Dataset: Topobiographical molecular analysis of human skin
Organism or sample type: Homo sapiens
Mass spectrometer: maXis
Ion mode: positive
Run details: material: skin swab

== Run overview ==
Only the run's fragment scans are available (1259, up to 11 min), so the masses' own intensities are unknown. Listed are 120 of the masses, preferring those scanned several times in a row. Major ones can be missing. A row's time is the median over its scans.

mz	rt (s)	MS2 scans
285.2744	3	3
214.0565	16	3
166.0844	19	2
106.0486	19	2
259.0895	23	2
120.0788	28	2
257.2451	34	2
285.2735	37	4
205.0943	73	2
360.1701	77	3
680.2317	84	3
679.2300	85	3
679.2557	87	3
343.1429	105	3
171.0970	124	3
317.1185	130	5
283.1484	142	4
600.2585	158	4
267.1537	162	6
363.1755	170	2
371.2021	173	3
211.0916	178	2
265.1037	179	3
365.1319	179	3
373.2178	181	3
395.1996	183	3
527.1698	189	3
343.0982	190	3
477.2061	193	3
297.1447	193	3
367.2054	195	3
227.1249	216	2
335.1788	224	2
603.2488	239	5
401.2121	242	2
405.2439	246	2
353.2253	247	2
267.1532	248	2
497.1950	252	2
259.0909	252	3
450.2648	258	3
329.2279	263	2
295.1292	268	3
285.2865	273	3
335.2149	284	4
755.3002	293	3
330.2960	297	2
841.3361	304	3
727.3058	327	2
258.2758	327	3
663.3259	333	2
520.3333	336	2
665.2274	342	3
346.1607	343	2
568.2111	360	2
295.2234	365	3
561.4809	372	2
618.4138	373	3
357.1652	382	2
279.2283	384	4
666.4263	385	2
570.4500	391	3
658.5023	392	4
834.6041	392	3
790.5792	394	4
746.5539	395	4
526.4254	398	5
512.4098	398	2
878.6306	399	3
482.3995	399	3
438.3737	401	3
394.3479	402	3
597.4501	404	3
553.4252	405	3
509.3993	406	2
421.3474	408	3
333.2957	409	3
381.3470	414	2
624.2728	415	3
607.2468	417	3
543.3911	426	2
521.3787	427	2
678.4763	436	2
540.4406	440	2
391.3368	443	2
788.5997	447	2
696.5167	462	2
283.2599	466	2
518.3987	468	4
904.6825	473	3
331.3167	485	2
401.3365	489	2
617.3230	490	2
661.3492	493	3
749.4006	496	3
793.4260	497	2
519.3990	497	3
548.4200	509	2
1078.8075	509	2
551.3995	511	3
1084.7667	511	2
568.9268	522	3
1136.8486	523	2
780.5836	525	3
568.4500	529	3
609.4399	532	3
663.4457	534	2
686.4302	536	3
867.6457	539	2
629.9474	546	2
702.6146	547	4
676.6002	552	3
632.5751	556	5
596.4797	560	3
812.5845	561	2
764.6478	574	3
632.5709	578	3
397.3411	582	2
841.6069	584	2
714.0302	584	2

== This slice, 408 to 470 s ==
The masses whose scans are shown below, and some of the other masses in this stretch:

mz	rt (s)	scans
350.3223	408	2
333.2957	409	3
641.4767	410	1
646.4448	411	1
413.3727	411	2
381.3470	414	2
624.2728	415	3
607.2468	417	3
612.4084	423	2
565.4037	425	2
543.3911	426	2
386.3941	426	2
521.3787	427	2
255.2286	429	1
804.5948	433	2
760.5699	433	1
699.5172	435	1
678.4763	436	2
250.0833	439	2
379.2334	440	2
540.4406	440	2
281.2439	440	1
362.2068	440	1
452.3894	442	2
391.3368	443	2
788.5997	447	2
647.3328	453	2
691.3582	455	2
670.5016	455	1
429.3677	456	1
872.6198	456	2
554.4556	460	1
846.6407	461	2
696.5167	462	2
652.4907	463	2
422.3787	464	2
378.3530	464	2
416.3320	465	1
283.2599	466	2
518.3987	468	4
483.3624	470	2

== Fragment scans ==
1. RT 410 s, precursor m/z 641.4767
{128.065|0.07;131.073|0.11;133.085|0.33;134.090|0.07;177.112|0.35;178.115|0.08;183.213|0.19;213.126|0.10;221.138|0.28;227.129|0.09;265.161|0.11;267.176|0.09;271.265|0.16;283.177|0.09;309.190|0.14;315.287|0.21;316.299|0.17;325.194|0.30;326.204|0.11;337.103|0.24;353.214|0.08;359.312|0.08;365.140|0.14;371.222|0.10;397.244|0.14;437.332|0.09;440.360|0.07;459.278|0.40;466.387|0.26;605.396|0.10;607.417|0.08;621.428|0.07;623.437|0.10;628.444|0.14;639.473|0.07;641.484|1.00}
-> Tentative composition C33H69O11+. This scan alone may not settle the call.

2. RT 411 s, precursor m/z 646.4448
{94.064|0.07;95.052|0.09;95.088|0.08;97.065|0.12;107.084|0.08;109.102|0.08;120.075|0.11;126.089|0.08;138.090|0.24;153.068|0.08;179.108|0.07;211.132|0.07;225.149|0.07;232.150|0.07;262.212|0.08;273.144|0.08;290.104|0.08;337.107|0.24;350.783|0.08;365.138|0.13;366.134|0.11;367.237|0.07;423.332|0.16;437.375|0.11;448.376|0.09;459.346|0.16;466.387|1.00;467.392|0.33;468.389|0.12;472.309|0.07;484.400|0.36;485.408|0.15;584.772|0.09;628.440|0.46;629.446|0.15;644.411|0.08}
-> A weak lead: HexCer 28:2;O4, C34H63NO10, [M+H]+. This scan alone may not settle the call.
Peaks: 94.064 = C6H8N+ | 97.065 = C6H9O+ | 107.084 = C8H11+ | 109.102 = C8H13+ | 126.089 = C7H12NO+ | 138.090 = C8H12NO+ | 153.068 = C12H9+ | 211.132 = C12H19O3+ | 225.149 = C13H21O3+ | 273.144 = C17H21O3+ | 290.104 = C8H20NO10+ | 366.134 = C14H24NO10+ | 437.375 = C31H49O+ | 448.376 = C28H50NO3+ | 466.387 = C28H52NO4+ | 472.309 = C21H46NO10+ | 484.400 = C28H54NO5+ | 628.440 = C34H62NO9+ (loss of H2O)

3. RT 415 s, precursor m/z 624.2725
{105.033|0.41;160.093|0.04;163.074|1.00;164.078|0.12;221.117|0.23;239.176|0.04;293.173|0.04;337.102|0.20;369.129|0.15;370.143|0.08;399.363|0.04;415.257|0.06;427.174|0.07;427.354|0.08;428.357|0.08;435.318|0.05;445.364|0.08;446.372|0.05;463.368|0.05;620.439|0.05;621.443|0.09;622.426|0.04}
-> Ion C34H42NO10+, likely [M+NH4]+ of C34H38O10; structure open. This scan alone may not settle the call.
Peaks: 105.033 = C7H5O+ | 163.074 = C10H11O2+ | 221.117 = C13H17O3+ | 239.176 = C18H23+ | 293.173 = C17H25O4+ | 369.129 = C21H21O6+ | 370.143 = C24H20NO3+ | 415.257 = C29H35O2+ | 427.174 = C24H27O7+

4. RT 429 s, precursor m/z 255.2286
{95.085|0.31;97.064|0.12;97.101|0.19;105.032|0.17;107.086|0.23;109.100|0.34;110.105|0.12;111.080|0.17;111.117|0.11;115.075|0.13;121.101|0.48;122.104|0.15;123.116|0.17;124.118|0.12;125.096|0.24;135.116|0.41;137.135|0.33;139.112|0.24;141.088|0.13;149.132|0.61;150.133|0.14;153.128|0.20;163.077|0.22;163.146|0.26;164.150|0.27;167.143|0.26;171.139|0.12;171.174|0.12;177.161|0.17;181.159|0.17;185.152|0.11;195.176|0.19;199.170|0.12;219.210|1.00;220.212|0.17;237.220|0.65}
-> Tentative composition C16H31O2+.
Peaks: 95.085 = C7H11+ | 97.064 = C6H9O+ | 97.101 = C7H13+ | 107.086 = C8H11+ | 109.100 = C8H13+ | 111.080 = C7H11O+ | 111.117 = C8H15+ | 115.075 = C6H11O2+ | 121.101 = C9H13+ | 123.116 = C9H15+ | 125.096 = C8H13O+ | 135.116 = C10H15+ | 139.112 = C9H15O+ | 141.088 = C8H13O2+ | 153.128 = C10H17O+ | 167.143 = C11H19O+ (loss of C5H12O) | 171.174 = C11H23O+ (loss of C5H8O) | 177.161 = C13H21+ | 181.159 = C12H21O+ (loss of C4H10O) | 185.152 = C11H21O2+ (loss of C5H10) | 199.170 = C12H23O2+ (loss of C4H8) | 219.210 = C16H27+ (loss of 2 H2O) | 237.220 = C16H29O+ (loss of H2O)

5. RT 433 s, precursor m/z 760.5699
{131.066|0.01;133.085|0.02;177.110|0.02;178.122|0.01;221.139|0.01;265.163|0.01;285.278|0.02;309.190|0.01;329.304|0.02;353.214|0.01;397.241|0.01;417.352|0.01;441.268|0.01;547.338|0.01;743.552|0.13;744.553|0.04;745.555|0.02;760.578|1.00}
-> Tentatively CCCCCCCCCCCCCCOCCOCCOCCOCCOCCOCCOCCOCCOCCOCCOCCOCCO or a related isomer (C38H78O13, [M+NH4]+).
Peaks: 133.085 = C6H13O3+ | 177.110 = C8H17O4+ | 178.122 = C11H16NO+ | 221.139 = C10H21O5+ | 265.163 = C12H25O6+ | 285.278 = C18H37O2+ | 309.190 = C14H29O7+ | 329.304 = C20H41O3+ | 353.214 = C16H33O8+ | 397.241 = C18H37O9+ | 743.552 = C38H79O13+ (loss of NH3) | 760.578 = C38H82NO13+ precursor

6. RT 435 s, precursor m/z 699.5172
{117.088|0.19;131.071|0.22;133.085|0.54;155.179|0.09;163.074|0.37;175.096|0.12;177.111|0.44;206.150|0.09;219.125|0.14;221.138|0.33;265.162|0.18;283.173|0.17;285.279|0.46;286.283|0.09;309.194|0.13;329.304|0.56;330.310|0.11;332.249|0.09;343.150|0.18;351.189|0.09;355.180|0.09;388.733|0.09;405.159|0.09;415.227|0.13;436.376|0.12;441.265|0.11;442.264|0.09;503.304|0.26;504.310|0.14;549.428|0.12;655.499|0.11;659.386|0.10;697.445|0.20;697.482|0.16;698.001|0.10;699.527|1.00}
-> Tentative composition C36H75O12+. This ion alone may not settle the call.
Peaks: 131.071 = C6H11O3+ | 133.085 = C6H13O3+ | 155.179 = C11H23+ | 163.074 = C10H11O2+ | 175.096 = C8H15O4+ | 177.111 = C8H17O4+ | 221.138 = C10H21O5+ | 265.162 = C12H25O6+ | 283.173 = C12H27O7+ | 285.279 = C18H37O2+ | 329.304 = C20H41O3+ | 441.265 = C20H41O10+ | 503.304 = C22H47O12+ | 549.428 = C30H61O8+ | 655.499 = C34H71O11+ (loss of C2H4O) | 699.527 = C36H75O12+ precursor

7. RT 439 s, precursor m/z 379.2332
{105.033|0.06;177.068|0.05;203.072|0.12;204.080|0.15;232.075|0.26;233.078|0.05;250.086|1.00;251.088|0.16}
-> [M+NH4]+ of C24H27NO2, probably Octocrylene, CCCCC(CC)COC(=O)C(C#N)=C(c1ccccc1)c1ccccc1. Likely class: Benzene and substituted derivatives.
Possible structures for C24H27NO2 [M+NH4]+ (probability): Octocrylene, CCCCC(CC)COC(=O)C(C#N)=C(c1ccccc1)c1ccccc1 0.78 | octan-2-yl 2-cyano-3,3-diphenylprop-2-enoate, CCCCCCC(C)OC(=O)C(C#N)=C(c1ccccc1)c1ccccc1 0.04 | something else 0.18
Peaks: 105.033 = C7H5O+ | 177.068 = C14H9+ | 204.080 = C15H10N+ | 250.086 = C16H12NO2+

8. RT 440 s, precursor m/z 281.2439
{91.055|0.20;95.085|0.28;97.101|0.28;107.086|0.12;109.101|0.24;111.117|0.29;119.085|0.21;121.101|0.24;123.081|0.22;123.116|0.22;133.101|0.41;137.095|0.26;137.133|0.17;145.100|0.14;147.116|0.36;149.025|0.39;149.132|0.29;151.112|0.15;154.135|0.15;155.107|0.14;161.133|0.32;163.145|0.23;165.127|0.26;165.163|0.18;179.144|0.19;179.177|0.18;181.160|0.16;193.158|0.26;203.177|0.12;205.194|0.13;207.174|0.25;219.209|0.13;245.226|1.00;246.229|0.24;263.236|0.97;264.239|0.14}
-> Tentative composition C18H33O2+.
Peaks: 91.055 = C7H7+ | 95.085 = C7H11+ | 97.101 = C7H13+ | 107.086 = C8H11+ | 109.101 = C8H13+ | 111.117 = C8H15+ | 119.085 = C9H11+ | 121.101 = C9H13+ | 123.081 = C8H11O+ | 123.116 = C9H15+ | 133.101 = C10H13+ | 137.095 = C9H13O+ | 137.133 = C10H17+ | 145.100 = C11H13+ | 147.116 = C11H15+ | 149.132 = C11H17+ | 151.112 = C10H15O+ | 155.107 = C9H15O2+ | 165.127 = C11H17O+ | 165.163 = C12H21+ | 179.144 = C12H19O+ | 179.177 = C13H23+ | 193.158 = C13H21O+ (loss of C5H12O) | 203.177 = C15H23+ | 205.194 = C15H25+ (loss of C3H8O2) | 207.174 = C14H23O+ (loss of C4H10O) | 219.209 = C16H27+ (loss of C2H6O2) | 245.226 = C18H29+ (loss of 2 H2O) | 263.236 = C18H31O+ (loss of H2O)

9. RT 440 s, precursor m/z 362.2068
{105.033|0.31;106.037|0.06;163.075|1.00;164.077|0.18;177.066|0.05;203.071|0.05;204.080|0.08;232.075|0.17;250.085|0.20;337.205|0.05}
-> Elutes with scan 7, and the two masses fit one molecule, C24H27NO2, as [M+NH4]+ there and [M+H]+ here. [M+H]+ of C24H27NO2, probably Octocrylene, CCCCC(CC)COC(=O)C(C#N)=C(c1ccccc1)c1ccccc1.
Possible structures for C24H27NO2 [M+H]+ (probability): Octocrylene, CCCCC(CC)COC(=O)C(C#N)=C(c1ccccc1)c1ccccc1 0.78 | octan-2-yl 2-cyano-3,3-diphenylprop-2-enoate, CCCCCCC(C)OC(=O)C(C#N)=C(c1ccccc1)c1ccccc1 0.07 | octyl 2-cyano-3,3-diphenylprop-2-enoate, CCCCCCCCOC(=O)C(C#N)=C(c1ccccc1)c1ccccc1 0.05 | something else 0.10
Peaks: 105.033 = C7H5O+ | 163.075 = C10H11O2+ | 204.080 = C15H10N+ | 232.075 = C16H10NO+ | 250.085 = C16H12NO2+

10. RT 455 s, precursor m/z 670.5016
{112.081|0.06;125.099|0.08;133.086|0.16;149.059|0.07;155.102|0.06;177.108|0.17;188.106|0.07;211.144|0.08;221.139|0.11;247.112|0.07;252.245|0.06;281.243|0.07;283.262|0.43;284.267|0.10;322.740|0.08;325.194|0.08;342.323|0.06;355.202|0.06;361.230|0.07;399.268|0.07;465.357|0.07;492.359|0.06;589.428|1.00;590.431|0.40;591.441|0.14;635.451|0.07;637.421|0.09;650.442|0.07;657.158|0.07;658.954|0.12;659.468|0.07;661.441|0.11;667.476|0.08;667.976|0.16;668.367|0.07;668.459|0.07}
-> Ion C34H72NO11+, likely [M+NH4]+ of C34H68O11; structure open. This scan alone may not settle the call.
Possible structures for C34H68O11 [M+NH4]+ (probability): CCCCCCCCCCCCCCCC(=O)OCCOCCOCCOCCOCCOCCOCCOCCOCCO 0.49 | something else 0.51
Peaks: 133.086 = C6H13O3+ | 149.059 = C9H9O2+ | 188.106 = C12H14NO+ | 247.112 = C18H15O+ | 281.243 = C18H33O2+ | 283.262 = C18H35O2+ | 589.428 = C32H61O9+ | 591.441 = C32H63O9+

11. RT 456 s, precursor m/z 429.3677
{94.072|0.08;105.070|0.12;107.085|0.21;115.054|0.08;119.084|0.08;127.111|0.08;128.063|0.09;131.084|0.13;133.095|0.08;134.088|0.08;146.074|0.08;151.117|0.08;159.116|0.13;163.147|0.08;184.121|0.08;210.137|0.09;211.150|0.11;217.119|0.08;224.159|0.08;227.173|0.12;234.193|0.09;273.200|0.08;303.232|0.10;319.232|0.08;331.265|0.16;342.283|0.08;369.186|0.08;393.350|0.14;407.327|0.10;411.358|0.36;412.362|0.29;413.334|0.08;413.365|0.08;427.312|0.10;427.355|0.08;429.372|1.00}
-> Tentative composition C29H49O2+. This scan alone may not settle the call.

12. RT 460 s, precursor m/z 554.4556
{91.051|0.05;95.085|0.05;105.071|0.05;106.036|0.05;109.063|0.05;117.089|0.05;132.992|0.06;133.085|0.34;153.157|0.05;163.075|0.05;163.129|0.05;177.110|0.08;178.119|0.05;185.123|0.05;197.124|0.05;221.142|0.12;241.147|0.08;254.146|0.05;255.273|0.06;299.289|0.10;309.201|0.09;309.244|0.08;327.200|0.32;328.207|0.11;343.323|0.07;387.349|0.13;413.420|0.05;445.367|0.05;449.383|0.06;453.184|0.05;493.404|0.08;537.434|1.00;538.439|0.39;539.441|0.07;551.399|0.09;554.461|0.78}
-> Ion C29H64NO8+, likely [M+NH4]+ of C29H60O8; structure open. This scan alone may not settle the call.
Possible structures for C29H60O8 [M+NH4]+ (probability): CCCCCCCCCCCCCCCOCCOCCOCCOCCOCCOCCOCCO 0.46 | something else 0.54
Peaks: 95.085 = C7H11+ | 105.071 = C8H9+ | 109.063 = C7H9O+ | 117.089 = C6H13O2+ | 163.075 = C10H11O2+ | 327.200 = C14H31O8+ | 449.383 = C25H53O6+ | 493.404 = C27H57O7+ (loss of C2H7NO) | 537.434 = C29H61O8+ (loss of NH3) | 554.461 = C29H64NO8+ precursor

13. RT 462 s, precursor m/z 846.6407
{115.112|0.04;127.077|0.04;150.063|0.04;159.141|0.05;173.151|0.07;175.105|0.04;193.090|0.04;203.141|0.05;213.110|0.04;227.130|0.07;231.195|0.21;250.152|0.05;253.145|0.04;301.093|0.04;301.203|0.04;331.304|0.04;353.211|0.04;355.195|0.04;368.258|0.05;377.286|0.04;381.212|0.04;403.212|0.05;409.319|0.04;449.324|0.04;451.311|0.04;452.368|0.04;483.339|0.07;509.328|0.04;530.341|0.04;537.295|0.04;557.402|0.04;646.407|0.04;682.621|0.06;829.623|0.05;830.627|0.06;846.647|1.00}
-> Tentative composition C43H92NO14+. This scan alone may not settle the call.
Peaks: 115.112 = C7H15O+ | 173.151 = C10H21O2+ | 203.141 = C14H19O+ | 213.110 = C11H17O4+ | 231.195 = C13H27O3+ | 355.195 = C15H31O9+ | 381.212 = C17H33O9+ | 449.324 = C27H45O5+ | 452.368 = C27H50NO4+ | 829.623 = C43H89O14+ (loss of NH3) | 846.647 = C43H92NO14+ precursor

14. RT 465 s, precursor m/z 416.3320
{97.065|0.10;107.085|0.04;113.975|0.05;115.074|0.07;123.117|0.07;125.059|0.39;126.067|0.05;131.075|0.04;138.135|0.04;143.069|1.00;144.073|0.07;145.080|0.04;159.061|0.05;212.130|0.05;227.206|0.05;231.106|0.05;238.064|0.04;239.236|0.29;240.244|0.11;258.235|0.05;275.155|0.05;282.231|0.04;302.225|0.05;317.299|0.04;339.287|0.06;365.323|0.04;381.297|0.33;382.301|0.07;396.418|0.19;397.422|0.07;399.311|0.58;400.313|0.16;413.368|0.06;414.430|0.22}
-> Tentative composition C23H46NO5+. This scan alone may not settle the call.
Peaks: 97.065 = C6H9O+ | 107.085 = C8H11+ | 115.074 = C6H11O2+ | 123.117 = C9H15+ | 125.059 = C7H9O2+ | 143.069 = C7H11O3+ | 239.236 = C16H31O+ | 339.287 = C21H39O3+ (loss of C2H7NO2) | 381.297 = C23H41O4+ (loss of H2O + NH3) | 399.311 = C23H43O5+ (loss of NH3)

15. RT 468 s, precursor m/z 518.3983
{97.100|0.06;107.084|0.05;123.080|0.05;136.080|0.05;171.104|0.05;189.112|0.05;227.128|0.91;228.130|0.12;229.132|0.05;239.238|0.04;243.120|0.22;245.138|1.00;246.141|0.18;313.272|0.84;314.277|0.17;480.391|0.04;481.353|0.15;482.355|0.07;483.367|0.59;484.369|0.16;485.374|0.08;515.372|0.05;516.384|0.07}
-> Tentative composition C28H56NO7+.
Peaks: 97.100 = C7H13+ | 107.084 = C8H11+ | 123.080 = C8H11O+ | 189.112 = C9H17O4+ | 227.128 = C12H19O4+ | 239.238 = C16H31O+ | 243.120 = C12H19O5+ | 245.138 = C12H21O5+ | 313.272 = C19H37O3+ | 480.391 = C25H54NO7+ (loss of C3H2) | 483.367 = C28H51O6+ (loss of H2O + NH3)

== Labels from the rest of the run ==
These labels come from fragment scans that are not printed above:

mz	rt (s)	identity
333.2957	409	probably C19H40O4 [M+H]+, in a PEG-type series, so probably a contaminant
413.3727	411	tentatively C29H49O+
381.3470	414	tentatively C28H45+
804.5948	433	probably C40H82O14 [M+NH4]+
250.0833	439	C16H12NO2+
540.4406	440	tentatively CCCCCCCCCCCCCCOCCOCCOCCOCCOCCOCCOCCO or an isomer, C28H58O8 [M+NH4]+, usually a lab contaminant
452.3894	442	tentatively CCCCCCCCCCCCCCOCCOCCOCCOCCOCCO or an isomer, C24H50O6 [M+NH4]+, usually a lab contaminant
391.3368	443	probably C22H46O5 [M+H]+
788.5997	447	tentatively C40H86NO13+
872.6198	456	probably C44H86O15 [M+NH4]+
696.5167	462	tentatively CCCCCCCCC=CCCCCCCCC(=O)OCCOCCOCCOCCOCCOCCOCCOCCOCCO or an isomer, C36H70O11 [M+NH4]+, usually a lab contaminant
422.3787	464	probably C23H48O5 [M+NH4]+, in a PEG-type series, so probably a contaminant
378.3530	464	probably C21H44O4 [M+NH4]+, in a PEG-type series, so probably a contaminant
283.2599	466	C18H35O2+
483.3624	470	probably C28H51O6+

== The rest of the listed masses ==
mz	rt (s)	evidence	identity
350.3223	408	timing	probably [M+NH4]+ of the molecule that gives 333.2957 (C19H40O4), in a PEG-type series, so probably a contaminant
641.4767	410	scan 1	tentatively C33H69O11+, in a PEG-type series, so probably a contaminant
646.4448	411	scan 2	tentatively HexCer 28:2;O4, C34H63NO10 [M+H]+
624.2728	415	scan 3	probably C34H38O10 [M+NH4]+
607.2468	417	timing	probably [M+H]+ of the molecule that gives 624.2728 (C34H38O10)
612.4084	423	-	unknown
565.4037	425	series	likely an ethoxylated polymer, one of a series 44.026 Da apart in neutral mass
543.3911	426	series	likely an ethoxylated polymer, one of a series 44.026 Da apart in neutral mass
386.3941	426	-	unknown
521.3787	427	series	likely an ethoxylated polymer, one of a series 44.026 Da apart in neutral mass
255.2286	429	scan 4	tentatively C16H31O2+
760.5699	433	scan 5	tentatively CCCCCCCCCCCCCCOCCOCCOCCOCCOCCOCCOCCOCCOCCOCCOCCOCCO or an isomer, C38H78O13 [M+NH4]+, usually a lab contaminant
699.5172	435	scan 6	tentatively C36H75O12+
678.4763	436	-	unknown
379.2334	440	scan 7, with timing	probably [M+NH4]+ of the molecule that gives 362.2068 (likely Octocrylene), usually a lab contaminant
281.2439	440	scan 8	tentatively C18H33O2+
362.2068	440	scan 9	likely Octocrylene, C24H27NO2 [M+H]+, usually a lab contaminant
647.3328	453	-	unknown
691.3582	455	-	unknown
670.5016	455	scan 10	probably C34H68O11 [M+NH4]+
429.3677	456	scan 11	tentatively C29H49O2+
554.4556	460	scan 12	probably C29H60O8 [M+NH4]+, in a PEG-type series, so probably a contaminant
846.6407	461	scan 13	tentatively C43H92NO14+
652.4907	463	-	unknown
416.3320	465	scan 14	tentatively C23H46NO5+
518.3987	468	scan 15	tentatively C28H56NO7+

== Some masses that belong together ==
- At 409 s, 2 masses probably come from one molecule, C19H40O4, in a PEG-type series, so probably a contaminant: 333.2957 [M+H]+ and 350.3223 [M+NH4]+.
- At 415 s, 2 masses probably come from one molecule, C34H38O10: 624.2728 [M+NH4]+ and 607.2468 [M+H]+.
- At 440 s, 2 masses probably come from one molecule, likely Octocrylene (C24H27NO2), usually a lab contaminant: 362.2068 [M+H]+ and 379.2334 [M+NH4]+.